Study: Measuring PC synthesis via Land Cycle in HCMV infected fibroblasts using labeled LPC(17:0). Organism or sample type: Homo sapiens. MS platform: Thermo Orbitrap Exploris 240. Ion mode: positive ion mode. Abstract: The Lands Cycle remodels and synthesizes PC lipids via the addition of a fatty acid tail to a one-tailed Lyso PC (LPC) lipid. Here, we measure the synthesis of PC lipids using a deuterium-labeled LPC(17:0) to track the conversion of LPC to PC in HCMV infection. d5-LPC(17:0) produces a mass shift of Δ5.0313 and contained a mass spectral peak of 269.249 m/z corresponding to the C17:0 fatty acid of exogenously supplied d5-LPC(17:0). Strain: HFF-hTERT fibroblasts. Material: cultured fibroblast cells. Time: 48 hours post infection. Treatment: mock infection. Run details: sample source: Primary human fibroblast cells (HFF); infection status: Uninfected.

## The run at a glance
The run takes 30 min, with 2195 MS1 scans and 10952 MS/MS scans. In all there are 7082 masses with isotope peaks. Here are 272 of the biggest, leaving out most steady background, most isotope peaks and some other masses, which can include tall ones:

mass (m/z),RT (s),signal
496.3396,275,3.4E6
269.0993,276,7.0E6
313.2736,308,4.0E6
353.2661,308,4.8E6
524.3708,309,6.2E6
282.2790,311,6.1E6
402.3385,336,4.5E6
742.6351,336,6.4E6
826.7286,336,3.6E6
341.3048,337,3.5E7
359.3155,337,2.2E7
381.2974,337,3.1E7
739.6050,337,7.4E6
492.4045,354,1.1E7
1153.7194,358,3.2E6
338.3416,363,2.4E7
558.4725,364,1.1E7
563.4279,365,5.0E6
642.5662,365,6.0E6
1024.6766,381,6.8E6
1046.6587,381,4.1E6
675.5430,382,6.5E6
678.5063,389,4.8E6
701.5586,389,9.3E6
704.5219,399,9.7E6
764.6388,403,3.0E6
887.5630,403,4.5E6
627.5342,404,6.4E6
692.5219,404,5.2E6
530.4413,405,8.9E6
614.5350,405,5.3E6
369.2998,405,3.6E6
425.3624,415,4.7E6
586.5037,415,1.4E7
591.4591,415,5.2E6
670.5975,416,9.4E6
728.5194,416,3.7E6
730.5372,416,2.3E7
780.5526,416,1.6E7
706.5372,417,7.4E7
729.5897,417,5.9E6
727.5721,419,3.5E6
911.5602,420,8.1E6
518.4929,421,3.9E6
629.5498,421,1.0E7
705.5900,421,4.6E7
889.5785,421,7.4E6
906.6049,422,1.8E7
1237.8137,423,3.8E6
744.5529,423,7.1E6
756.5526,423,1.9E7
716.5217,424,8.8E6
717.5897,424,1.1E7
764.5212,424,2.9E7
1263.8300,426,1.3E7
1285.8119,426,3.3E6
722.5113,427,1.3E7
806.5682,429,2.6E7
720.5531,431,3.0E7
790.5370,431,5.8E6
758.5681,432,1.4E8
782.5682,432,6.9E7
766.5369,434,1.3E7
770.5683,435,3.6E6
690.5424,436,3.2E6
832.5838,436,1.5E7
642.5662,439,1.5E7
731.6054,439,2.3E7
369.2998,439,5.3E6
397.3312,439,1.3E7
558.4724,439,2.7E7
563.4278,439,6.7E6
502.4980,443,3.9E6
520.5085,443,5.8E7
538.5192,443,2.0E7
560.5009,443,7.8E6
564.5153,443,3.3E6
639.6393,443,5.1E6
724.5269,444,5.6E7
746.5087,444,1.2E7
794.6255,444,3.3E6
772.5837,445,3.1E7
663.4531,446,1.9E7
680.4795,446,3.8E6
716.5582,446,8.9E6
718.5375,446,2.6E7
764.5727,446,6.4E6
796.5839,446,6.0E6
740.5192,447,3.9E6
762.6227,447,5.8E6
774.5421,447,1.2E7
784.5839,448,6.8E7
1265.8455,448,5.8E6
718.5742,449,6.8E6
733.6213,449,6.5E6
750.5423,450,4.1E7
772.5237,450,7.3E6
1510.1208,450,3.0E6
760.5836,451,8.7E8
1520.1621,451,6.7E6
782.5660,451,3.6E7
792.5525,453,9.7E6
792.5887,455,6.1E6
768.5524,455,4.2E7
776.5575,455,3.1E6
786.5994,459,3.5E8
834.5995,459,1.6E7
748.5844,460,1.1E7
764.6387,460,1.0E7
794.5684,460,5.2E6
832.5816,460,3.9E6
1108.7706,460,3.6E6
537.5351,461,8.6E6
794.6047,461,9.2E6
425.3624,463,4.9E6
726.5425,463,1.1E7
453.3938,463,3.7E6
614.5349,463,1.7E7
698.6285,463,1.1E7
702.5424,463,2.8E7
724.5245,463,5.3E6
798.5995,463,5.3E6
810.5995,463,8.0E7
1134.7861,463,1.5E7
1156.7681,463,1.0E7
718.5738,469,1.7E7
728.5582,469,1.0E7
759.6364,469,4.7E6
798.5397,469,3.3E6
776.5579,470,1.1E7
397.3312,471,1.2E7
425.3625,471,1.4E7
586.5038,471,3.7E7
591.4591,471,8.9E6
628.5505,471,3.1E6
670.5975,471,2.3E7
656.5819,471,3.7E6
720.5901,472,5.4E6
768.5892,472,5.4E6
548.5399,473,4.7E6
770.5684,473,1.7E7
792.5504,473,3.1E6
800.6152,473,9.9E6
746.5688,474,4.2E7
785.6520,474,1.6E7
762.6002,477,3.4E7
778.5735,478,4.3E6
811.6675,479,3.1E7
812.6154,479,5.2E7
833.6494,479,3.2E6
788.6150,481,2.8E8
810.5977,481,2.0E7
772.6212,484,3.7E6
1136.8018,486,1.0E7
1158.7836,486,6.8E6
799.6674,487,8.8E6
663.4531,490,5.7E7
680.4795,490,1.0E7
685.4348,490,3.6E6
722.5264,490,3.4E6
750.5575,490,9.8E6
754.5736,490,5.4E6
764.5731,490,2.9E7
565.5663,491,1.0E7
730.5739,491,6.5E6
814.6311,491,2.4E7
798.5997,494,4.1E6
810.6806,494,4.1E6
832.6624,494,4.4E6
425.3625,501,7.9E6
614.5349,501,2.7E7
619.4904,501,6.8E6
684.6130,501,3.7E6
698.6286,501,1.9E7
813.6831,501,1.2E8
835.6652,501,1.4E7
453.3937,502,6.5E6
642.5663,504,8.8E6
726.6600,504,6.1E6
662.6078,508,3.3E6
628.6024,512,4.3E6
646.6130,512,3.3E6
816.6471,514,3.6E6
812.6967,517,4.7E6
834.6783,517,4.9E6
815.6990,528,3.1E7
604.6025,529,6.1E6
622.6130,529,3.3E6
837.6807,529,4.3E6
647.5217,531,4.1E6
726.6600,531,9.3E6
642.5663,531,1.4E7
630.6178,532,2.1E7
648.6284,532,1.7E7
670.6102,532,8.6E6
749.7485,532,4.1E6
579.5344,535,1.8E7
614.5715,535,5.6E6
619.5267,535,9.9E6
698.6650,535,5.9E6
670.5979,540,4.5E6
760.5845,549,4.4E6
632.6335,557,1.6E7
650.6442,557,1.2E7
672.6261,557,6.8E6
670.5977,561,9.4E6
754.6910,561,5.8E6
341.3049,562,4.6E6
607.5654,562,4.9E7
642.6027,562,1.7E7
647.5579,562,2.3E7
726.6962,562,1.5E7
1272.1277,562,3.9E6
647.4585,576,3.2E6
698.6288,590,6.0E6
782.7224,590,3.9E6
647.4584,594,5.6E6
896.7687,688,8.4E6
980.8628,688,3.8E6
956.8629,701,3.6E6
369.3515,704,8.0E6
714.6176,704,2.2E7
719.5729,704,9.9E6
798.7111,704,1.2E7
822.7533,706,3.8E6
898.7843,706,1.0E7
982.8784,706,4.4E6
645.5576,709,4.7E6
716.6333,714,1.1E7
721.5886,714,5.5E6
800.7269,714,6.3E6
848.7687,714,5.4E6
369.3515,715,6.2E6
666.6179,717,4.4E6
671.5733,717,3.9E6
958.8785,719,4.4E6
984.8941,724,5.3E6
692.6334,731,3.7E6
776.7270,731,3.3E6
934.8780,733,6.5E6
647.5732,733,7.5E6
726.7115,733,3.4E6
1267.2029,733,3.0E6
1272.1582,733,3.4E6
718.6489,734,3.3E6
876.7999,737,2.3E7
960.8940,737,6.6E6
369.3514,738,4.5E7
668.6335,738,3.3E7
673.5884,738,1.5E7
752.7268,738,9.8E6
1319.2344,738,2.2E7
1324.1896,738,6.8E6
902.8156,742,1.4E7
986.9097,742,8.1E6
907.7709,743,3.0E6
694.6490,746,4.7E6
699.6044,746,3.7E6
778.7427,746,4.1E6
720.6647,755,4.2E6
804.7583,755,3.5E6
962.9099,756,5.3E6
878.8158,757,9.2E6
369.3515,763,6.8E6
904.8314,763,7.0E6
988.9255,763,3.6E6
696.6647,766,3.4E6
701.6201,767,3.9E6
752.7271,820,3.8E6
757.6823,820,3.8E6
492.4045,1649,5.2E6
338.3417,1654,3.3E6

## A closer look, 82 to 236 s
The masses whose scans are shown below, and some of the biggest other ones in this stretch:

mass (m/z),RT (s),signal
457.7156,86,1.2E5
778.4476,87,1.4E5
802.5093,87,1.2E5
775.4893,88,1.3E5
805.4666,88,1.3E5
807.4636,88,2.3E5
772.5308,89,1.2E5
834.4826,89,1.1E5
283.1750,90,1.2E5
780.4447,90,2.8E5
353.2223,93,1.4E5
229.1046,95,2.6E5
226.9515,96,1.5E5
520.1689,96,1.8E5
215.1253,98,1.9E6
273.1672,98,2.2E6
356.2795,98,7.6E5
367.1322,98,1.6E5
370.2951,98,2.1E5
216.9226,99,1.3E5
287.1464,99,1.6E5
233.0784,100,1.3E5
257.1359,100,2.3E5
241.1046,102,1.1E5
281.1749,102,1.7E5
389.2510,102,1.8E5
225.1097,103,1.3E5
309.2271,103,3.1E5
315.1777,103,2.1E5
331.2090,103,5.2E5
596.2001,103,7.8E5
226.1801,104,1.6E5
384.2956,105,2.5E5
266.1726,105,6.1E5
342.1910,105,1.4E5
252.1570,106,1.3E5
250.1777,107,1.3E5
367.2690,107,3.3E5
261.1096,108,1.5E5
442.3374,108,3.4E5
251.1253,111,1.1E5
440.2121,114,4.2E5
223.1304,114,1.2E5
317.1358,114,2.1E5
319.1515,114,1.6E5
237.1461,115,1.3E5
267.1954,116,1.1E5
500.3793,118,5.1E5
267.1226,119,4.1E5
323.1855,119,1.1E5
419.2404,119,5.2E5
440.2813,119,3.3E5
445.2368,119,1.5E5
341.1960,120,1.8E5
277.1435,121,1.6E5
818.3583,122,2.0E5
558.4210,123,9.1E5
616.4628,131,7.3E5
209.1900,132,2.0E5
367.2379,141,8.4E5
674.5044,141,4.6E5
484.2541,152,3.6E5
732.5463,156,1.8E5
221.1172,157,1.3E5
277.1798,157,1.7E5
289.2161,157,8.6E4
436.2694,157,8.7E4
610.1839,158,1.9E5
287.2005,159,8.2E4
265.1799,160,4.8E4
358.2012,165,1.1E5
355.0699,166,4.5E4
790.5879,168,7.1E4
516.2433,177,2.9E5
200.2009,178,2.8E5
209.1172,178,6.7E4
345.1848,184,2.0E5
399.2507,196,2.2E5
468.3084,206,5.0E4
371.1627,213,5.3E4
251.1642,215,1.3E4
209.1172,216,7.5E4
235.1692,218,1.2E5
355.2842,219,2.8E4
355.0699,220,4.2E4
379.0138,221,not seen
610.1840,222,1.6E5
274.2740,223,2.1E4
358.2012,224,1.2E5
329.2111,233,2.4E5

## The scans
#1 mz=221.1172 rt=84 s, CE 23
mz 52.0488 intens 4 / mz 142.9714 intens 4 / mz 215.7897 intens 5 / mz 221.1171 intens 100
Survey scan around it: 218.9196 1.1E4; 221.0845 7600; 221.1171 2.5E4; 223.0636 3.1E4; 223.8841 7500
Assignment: Best ion formula, uncertain: C13H17O3+. Possibly formed in the source.

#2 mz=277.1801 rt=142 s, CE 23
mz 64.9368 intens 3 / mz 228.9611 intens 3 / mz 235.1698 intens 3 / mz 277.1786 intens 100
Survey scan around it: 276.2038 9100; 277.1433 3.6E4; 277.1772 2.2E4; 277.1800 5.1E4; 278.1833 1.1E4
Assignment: Best ion formula, uncertain: C17H25O3+. This scan alone may not settle the call. The spectrum may be mixed.

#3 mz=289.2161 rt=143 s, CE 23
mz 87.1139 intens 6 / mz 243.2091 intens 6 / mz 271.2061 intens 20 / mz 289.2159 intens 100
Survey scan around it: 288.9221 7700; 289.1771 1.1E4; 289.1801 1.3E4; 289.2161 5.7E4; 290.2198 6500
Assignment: Ion formula C19H29O2+; adduct and structure open.
Peaks: 289.2159: precursor; 271.2061: C19H27O+
Possible structures for C19H28O2 [M+H]+ (probability): 18-Methyl-19-nortestosterone, CCC12CCC3C4CCC(=O)C=C4CCC3C1CCC2O, p=28%; androstanedione, CC12CCC3C(CCC4CC(=O)CCC43C)C1CCC2=O, p=12%; CC1C(C)C2CC1C1C3CC(C21)C1(C3)CC(C)(C)OC1=O, p=6%; other, p=54%

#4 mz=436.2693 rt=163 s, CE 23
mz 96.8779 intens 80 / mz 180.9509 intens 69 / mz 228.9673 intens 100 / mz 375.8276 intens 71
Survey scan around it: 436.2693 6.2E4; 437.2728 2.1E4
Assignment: Best ion formula, uncertain: C24H38NO6+. This ion alone may not settle the call. Much of the strong signal is not assigned to this ion.

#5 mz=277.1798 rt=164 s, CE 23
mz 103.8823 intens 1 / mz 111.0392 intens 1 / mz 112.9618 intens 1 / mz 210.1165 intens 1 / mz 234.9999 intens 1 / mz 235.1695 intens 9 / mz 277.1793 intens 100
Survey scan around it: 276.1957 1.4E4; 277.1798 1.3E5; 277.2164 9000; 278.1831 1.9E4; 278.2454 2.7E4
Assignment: Best ion formula, uncertain: C17H25O3+.
Peaks: 277.1793: precursor; 235.1695: C15H23O2+

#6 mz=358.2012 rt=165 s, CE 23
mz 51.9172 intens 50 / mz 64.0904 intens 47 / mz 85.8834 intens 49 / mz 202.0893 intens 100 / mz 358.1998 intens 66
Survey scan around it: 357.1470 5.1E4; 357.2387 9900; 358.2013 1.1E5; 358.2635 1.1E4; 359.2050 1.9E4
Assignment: Best ion formula, uncertain: C21H28NO4+.

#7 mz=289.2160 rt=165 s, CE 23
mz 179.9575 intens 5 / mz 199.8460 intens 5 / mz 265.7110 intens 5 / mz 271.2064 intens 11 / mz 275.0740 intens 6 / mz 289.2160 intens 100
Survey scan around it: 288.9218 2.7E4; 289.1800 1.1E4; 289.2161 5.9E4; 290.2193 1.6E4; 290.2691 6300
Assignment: Ion formula C19H29O2+; adduct and structure open.

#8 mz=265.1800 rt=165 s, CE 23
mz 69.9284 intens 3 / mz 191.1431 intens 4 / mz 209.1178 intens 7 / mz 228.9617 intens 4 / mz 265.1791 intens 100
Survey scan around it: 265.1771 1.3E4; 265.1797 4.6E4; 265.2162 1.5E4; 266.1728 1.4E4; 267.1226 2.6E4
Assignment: C16H25O3+; most likely C16H24O3 as [M+H]+. No structure assigned. This scan alone may not settle the call.
Peaks: 265.1791: precursor; 209.1178: C12H17O3+; 191.1431: C13H19O+
Possible structures for C16H24O3 [M+H]+ (probability): Methyl 3,5-di-tert-butyl-4-hydroxybenzoate, COC(=O)c1cc(C(C)(C)C)c(O)c(C(C)(C)C)c1, p=25%; other, p=75%

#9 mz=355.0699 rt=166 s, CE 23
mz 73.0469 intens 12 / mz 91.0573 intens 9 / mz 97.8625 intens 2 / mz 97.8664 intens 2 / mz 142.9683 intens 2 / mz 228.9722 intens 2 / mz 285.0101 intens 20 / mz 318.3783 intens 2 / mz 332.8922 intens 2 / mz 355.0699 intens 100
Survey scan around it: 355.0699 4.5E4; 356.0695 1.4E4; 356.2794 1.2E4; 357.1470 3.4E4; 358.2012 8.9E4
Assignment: Reads as siloxane background ion.

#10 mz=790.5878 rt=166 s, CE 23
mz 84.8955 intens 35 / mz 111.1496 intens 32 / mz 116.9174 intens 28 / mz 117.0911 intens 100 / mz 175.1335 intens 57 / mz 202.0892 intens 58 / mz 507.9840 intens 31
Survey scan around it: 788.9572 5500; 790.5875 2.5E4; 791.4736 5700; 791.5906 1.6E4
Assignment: Best ion formula, uncertain: C39H84NO14+. This scan alone may not settle the call. Much of the strong signal is not assigned to this ion.

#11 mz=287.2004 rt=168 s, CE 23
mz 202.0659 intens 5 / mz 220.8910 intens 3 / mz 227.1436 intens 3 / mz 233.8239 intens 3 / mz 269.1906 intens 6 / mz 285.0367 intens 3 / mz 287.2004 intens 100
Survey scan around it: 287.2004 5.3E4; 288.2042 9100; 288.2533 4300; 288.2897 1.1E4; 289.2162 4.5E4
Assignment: C19H27O2+; most likely C19H26O2 as [M+H]+. No structure assigned.

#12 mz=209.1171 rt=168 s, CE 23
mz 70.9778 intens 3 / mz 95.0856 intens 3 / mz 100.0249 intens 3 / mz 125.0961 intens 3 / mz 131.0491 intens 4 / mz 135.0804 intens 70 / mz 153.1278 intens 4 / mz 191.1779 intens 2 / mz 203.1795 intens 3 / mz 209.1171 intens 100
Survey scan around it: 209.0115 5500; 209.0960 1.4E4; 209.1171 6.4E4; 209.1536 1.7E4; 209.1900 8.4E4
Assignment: Ion formula C12H17O3+; adduct and structure open.
Peaks: 209.1171: precursor; 153.1278: C10H17O+; 135.0804: C9H11O+; 131.0491: C9H7O+; 125.0961: C8H13O+; 95.0856: C7H11+

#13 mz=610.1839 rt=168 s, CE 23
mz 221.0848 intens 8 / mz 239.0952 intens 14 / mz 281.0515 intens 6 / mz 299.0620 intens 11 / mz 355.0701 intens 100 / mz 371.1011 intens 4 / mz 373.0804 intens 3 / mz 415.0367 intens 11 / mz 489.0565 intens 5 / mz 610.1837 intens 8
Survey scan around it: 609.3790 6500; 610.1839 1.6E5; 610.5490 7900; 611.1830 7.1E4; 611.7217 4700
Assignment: Reads as siloxane background ion.

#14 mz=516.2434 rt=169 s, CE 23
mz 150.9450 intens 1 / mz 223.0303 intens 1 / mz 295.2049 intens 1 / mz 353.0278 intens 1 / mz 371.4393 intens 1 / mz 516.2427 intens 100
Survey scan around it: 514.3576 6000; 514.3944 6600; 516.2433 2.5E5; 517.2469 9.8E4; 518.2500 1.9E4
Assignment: Best ion formula, uncertain: C28H39ClN3O2S+.

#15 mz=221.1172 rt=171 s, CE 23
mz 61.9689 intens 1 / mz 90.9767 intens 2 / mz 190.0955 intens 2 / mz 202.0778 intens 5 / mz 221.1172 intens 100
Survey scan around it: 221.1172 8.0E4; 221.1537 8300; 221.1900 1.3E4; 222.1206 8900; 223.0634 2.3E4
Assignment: Best ion formula, uncertain: C13H17O3+. This scan alone may not settle the call.

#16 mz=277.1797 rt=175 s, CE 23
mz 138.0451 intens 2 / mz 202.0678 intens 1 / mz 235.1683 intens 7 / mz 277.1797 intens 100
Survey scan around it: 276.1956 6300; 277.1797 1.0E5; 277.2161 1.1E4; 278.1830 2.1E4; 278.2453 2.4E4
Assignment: Ion formula C17H25O3+; adduct and structure open.
Peaks: 277.1797: precursor; 235.1683: C15H23O2+

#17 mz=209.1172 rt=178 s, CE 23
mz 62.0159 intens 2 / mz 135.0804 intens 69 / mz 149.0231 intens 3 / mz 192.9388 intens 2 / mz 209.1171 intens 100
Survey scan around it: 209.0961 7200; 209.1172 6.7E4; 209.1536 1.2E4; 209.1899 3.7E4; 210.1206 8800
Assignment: Ion formula C12H17O3+; adduct and structure open.
Peaks: 209.1171: precursor; 135.0804: C9H11O+
Possible structures for C12H16O3 [M+H]+ (probability): ethyl 2-(4-methoxyphenyl)propanoate, CCOC(=O)C(C)c1ccc(OC)cc1, p=10%; other, p=90%

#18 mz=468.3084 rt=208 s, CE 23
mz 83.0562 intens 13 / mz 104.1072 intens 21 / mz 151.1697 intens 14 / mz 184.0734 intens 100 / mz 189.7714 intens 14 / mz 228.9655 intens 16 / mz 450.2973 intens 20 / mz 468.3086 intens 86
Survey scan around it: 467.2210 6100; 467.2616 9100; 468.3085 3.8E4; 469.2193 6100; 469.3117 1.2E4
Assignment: LPC 14:0, C22H46NO7P, [M+H]+; lysophosphatidylcholine by its class-specific fragments. Branching and the place of the chain on the backbone are not determined.
Peaks: 468.3086: precursor; 450.2973: C22H45NO6P+; 184.0734: C5H15NO4P+; 104.1072: C5H14NO+

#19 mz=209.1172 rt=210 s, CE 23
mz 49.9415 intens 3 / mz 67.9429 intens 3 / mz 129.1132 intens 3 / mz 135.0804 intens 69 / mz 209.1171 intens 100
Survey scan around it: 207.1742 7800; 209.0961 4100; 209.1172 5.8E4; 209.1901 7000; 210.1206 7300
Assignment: Ion formula C12H17O3+; adduct and structure open.
Peaks: 209.1171: precursor; 135.0804: C9H11O+

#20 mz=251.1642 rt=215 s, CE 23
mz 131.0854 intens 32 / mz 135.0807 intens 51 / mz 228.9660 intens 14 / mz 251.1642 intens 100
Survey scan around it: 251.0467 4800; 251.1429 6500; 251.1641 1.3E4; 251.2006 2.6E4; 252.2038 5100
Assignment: Ion formula C15H23O3+; adduct and structure open.
Peaks: 251.1642: precursor; 135.0807: C9H11O+; 131.0854: C10H11+

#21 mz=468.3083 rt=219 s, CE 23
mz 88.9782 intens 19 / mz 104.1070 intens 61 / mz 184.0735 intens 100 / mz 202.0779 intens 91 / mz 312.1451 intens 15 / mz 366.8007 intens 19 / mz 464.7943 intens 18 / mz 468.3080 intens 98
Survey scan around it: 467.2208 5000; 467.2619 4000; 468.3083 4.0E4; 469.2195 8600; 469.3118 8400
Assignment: lysophosphatidylcholine; LPC 14:0; C22H46NO7P; [M+H]+.
Peaks: 468.3080: precursor; 184.0735: C5H15NO4P+; 104.1070: C5H14NO+

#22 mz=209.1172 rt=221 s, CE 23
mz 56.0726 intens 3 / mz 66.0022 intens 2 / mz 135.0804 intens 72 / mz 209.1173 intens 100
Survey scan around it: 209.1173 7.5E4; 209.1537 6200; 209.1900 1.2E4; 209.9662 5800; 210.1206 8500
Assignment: Ion formula C12H17O3+; adduct and structure open.
Peaks: 209.1173: precursor; 135.0804: C9H11O+

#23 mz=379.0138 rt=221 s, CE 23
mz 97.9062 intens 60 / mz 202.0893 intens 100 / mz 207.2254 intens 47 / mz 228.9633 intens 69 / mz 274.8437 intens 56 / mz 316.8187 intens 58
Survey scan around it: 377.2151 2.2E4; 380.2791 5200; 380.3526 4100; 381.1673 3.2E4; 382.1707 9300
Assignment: Reads as inorganic or metal-containing ion.

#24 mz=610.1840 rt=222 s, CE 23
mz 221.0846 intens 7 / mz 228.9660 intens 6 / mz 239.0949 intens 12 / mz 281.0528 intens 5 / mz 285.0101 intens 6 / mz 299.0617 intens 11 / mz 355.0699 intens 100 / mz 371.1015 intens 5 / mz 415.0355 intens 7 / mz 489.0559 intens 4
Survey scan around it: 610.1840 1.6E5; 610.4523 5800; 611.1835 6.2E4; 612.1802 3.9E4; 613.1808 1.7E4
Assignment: Reads as siloxane background ion.

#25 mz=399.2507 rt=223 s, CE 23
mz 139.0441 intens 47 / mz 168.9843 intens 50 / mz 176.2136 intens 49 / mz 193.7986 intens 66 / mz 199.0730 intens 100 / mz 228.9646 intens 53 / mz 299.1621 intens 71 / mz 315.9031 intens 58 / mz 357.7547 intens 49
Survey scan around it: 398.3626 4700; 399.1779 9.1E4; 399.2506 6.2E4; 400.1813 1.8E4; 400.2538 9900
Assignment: Tentatively Tri(butoxyethyl)phosphate, CCCCOCCOP(=O)(OCCOCCCC)OCCOCCCC (C18H39O7P, [M+H]+). The spectrum may be mixed.

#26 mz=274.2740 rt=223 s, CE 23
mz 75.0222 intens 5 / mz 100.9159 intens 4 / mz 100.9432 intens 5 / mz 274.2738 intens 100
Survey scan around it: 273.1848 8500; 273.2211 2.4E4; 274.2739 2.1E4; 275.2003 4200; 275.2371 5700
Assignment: Best ion formula, uncertain: C16H36NO2+.

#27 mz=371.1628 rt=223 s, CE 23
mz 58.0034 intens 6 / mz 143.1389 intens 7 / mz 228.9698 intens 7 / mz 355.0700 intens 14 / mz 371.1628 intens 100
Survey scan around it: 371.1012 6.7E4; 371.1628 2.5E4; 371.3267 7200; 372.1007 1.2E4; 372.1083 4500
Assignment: Reads as siloxane background ion. This scan alone may not settle the call. The spectrum may be mixed.

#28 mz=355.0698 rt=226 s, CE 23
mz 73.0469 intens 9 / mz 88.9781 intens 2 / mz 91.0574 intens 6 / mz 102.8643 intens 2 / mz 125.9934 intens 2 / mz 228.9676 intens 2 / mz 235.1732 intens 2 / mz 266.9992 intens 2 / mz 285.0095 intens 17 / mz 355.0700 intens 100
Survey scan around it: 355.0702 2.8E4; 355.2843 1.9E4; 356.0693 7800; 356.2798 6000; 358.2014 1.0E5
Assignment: Reads as siloxane background ion.

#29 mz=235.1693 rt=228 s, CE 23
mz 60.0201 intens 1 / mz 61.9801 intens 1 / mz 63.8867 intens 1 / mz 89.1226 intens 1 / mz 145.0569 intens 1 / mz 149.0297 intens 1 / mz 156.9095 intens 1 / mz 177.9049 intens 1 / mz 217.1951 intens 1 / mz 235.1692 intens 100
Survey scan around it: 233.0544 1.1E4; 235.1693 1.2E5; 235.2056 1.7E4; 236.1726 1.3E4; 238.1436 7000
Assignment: Ion formula C15H23O2+; adduct and structure open. This scan alone may not settle the call.

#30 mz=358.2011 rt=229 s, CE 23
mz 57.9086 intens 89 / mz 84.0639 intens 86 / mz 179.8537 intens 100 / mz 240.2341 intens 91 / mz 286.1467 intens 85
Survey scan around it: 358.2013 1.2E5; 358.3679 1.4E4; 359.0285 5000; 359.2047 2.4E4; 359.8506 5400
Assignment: Best ion formula, uncertain: C21H28NO4+. This scan alone may not settle the call. Much of the strong signal is not assigned to this ion.

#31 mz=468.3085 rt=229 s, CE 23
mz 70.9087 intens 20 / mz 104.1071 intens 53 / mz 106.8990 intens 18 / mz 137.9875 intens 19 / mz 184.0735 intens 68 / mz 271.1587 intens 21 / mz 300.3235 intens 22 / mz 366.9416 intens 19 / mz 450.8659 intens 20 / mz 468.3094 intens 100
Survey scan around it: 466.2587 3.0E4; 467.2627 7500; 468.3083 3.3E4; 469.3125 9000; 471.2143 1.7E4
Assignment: Lipid: LPC 14:0 (C22H46NO7P, [M+H]+).
Peaks: 468.3094: precursor; 184.0735: C5H15NO4P+; 104.1071: C5H14NO+

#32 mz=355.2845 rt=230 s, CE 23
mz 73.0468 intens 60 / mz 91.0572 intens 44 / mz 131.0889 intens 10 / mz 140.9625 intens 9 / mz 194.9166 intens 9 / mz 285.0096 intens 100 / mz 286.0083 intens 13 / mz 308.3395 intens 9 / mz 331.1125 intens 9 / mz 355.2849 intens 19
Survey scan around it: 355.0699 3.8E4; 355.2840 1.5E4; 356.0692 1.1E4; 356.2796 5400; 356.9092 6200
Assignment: Reads as siloxane background ion. The spectrum may be mixed.

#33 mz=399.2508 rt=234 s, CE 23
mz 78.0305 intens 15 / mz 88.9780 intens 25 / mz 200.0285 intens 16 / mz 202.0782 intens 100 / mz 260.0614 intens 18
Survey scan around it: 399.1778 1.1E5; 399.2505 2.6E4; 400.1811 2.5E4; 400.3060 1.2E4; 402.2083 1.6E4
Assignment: Ion formula C18H40O7P+; adduct and structure open. This scan alone may not settle the call. The spectrum may be mixed.

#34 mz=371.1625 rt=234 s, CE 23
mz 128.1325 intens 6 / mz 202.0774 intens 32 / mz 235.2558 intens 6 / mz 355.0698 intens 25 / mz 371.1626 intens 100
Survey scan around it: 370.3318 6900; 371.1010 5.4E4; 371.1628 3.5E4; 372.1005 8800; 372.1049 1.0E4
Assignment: Reads as siloxane background ion. This scan alone may not settle the call. The spectrum may be mixed.

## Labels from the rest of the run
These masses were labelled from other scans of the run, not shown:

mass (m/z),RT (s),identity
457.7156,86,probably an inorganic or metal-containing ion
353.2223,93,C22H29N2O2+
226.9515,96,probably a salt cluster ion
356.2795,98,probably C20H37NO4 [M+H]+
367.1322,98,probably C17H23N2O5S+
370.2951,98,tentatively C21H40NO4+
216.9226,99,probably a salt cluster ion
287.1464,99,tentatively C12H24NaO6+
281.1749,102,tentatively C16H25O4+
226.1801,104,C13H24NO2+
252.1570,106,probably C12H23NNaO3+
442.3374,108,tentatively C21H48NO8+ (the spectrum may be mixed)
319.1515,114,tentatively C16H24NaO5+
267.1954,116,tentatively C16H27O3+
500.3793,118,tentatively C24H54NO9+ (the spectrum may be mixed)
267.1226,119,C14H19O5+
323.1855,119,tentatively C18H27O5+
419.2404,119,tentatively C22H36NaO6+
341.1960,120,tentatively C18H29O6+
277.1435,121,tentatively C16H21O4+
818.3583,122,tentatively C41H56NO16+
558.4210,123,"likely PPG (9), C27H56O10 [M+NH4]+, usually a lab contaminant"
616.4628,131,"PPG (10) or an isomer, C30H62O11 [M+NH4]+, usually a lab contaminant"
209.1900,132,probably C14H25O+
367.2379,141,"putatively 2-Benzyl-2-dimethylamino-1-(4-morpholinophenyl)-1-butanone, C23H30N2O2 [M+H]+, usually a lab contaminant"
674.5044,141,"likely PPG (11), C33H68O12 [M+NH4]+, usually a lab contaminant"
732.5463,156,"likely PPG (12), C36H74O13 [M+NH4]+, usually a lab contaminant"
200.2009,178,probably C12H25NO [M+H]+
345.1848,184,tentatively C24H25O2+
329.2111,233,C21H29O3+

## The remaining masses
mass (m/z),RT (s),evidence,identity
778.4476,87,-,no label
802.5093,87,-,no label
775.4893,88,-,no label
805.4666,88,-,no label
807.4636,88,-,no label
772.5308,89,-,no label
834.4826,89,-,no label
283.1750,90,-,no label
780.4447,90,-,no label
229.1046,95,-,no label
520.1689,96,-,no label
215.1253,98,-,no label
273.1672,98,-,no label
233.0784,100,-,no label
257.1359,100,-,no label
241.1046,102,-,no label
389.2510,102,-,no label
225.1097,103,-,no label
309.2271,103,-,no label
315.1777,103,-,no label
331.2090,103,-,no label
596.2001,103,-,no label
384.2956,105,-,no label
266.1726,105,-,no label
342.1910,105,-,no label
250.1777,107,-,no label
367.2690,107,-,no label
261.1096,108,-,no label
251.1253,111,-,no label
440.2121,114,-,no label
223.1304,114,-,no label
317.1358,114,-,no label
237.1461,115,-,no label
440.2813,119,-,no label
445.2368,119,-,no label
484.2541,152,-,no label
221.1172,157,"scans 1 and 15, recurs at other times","tentatively C13H17O3+ (perhaps background, or a peak's tail)"
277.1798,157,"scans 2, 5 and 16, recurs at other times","tentatively C17H25O3+ (the spectrum may be mixed) (perhaps background, or a peak's tail)"
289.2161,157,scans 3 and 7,C19H29O2+
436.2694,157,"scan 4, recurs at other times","tentatively C24H38NO6+ (the spectrum may be mixed) (perhaps background, or a peak's tail)"
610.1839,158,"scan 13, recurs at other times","probably a siloxane background ion (perhaps background, or a peak's tail)"
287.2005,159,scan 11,probably C19H26O2 [M+H]+
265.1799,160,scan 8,probably C16H24O3 [M+H]+
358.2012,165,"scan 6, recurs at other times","tentatively C21H28NO4+ (perhaps background, or a peak's tail)"
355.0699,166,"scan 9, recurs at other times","probably a siloxane background ion (perhaps background, or a peak's tail)"
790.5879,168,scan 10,tentatively C39H84NO14+ (the spectrum may be mixed)
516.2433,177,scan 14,tentatively C28H39ClN3O2S+
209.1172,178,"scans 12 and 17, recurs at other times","C12H17O3+ (perhaps background, or a peak's tail)"
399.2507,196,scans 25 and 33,"tentatively Tri(butoxyethyl)phosphate, C18H39O7P [M+H]+ (the spectrum may be mixed), usually a lab contaminant"
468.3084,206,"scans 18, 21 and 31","LPC 14:0, C22H46NO7P [M+H]+"
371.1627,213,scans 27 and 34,probably a siloxane background ion
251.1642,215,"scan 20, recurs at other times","C15H23O3+ (perhaps background, or a peak's tail)"
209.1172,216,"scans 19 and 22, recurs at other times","C12H17O3+ (perhaps background, or a peak's tail)"
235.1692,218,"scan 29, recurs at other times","probably C15H23O2+ (perhaps background, or a peak's tail)"
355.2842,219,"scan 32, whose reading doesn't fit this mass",no label
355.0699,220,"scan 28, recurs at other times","probably a siloxane background ion (perhaps background, or a peak's tail)"
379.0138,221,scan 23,"probably an inorganic or metal-containing ion (not in the survey scan, so doubtful)"
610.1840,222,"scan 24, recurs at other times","probably a siloxane background ion (perhaps background, or a peak's tail)"
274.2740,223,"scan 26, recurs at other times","tentatively C16H36NO2+ (perhaps background, or a peak's tail)"
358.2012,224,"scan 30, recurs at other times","tentatively C21H28NO4+ (the spectrum may be mixed) (perhaps background, or a peak's tail)"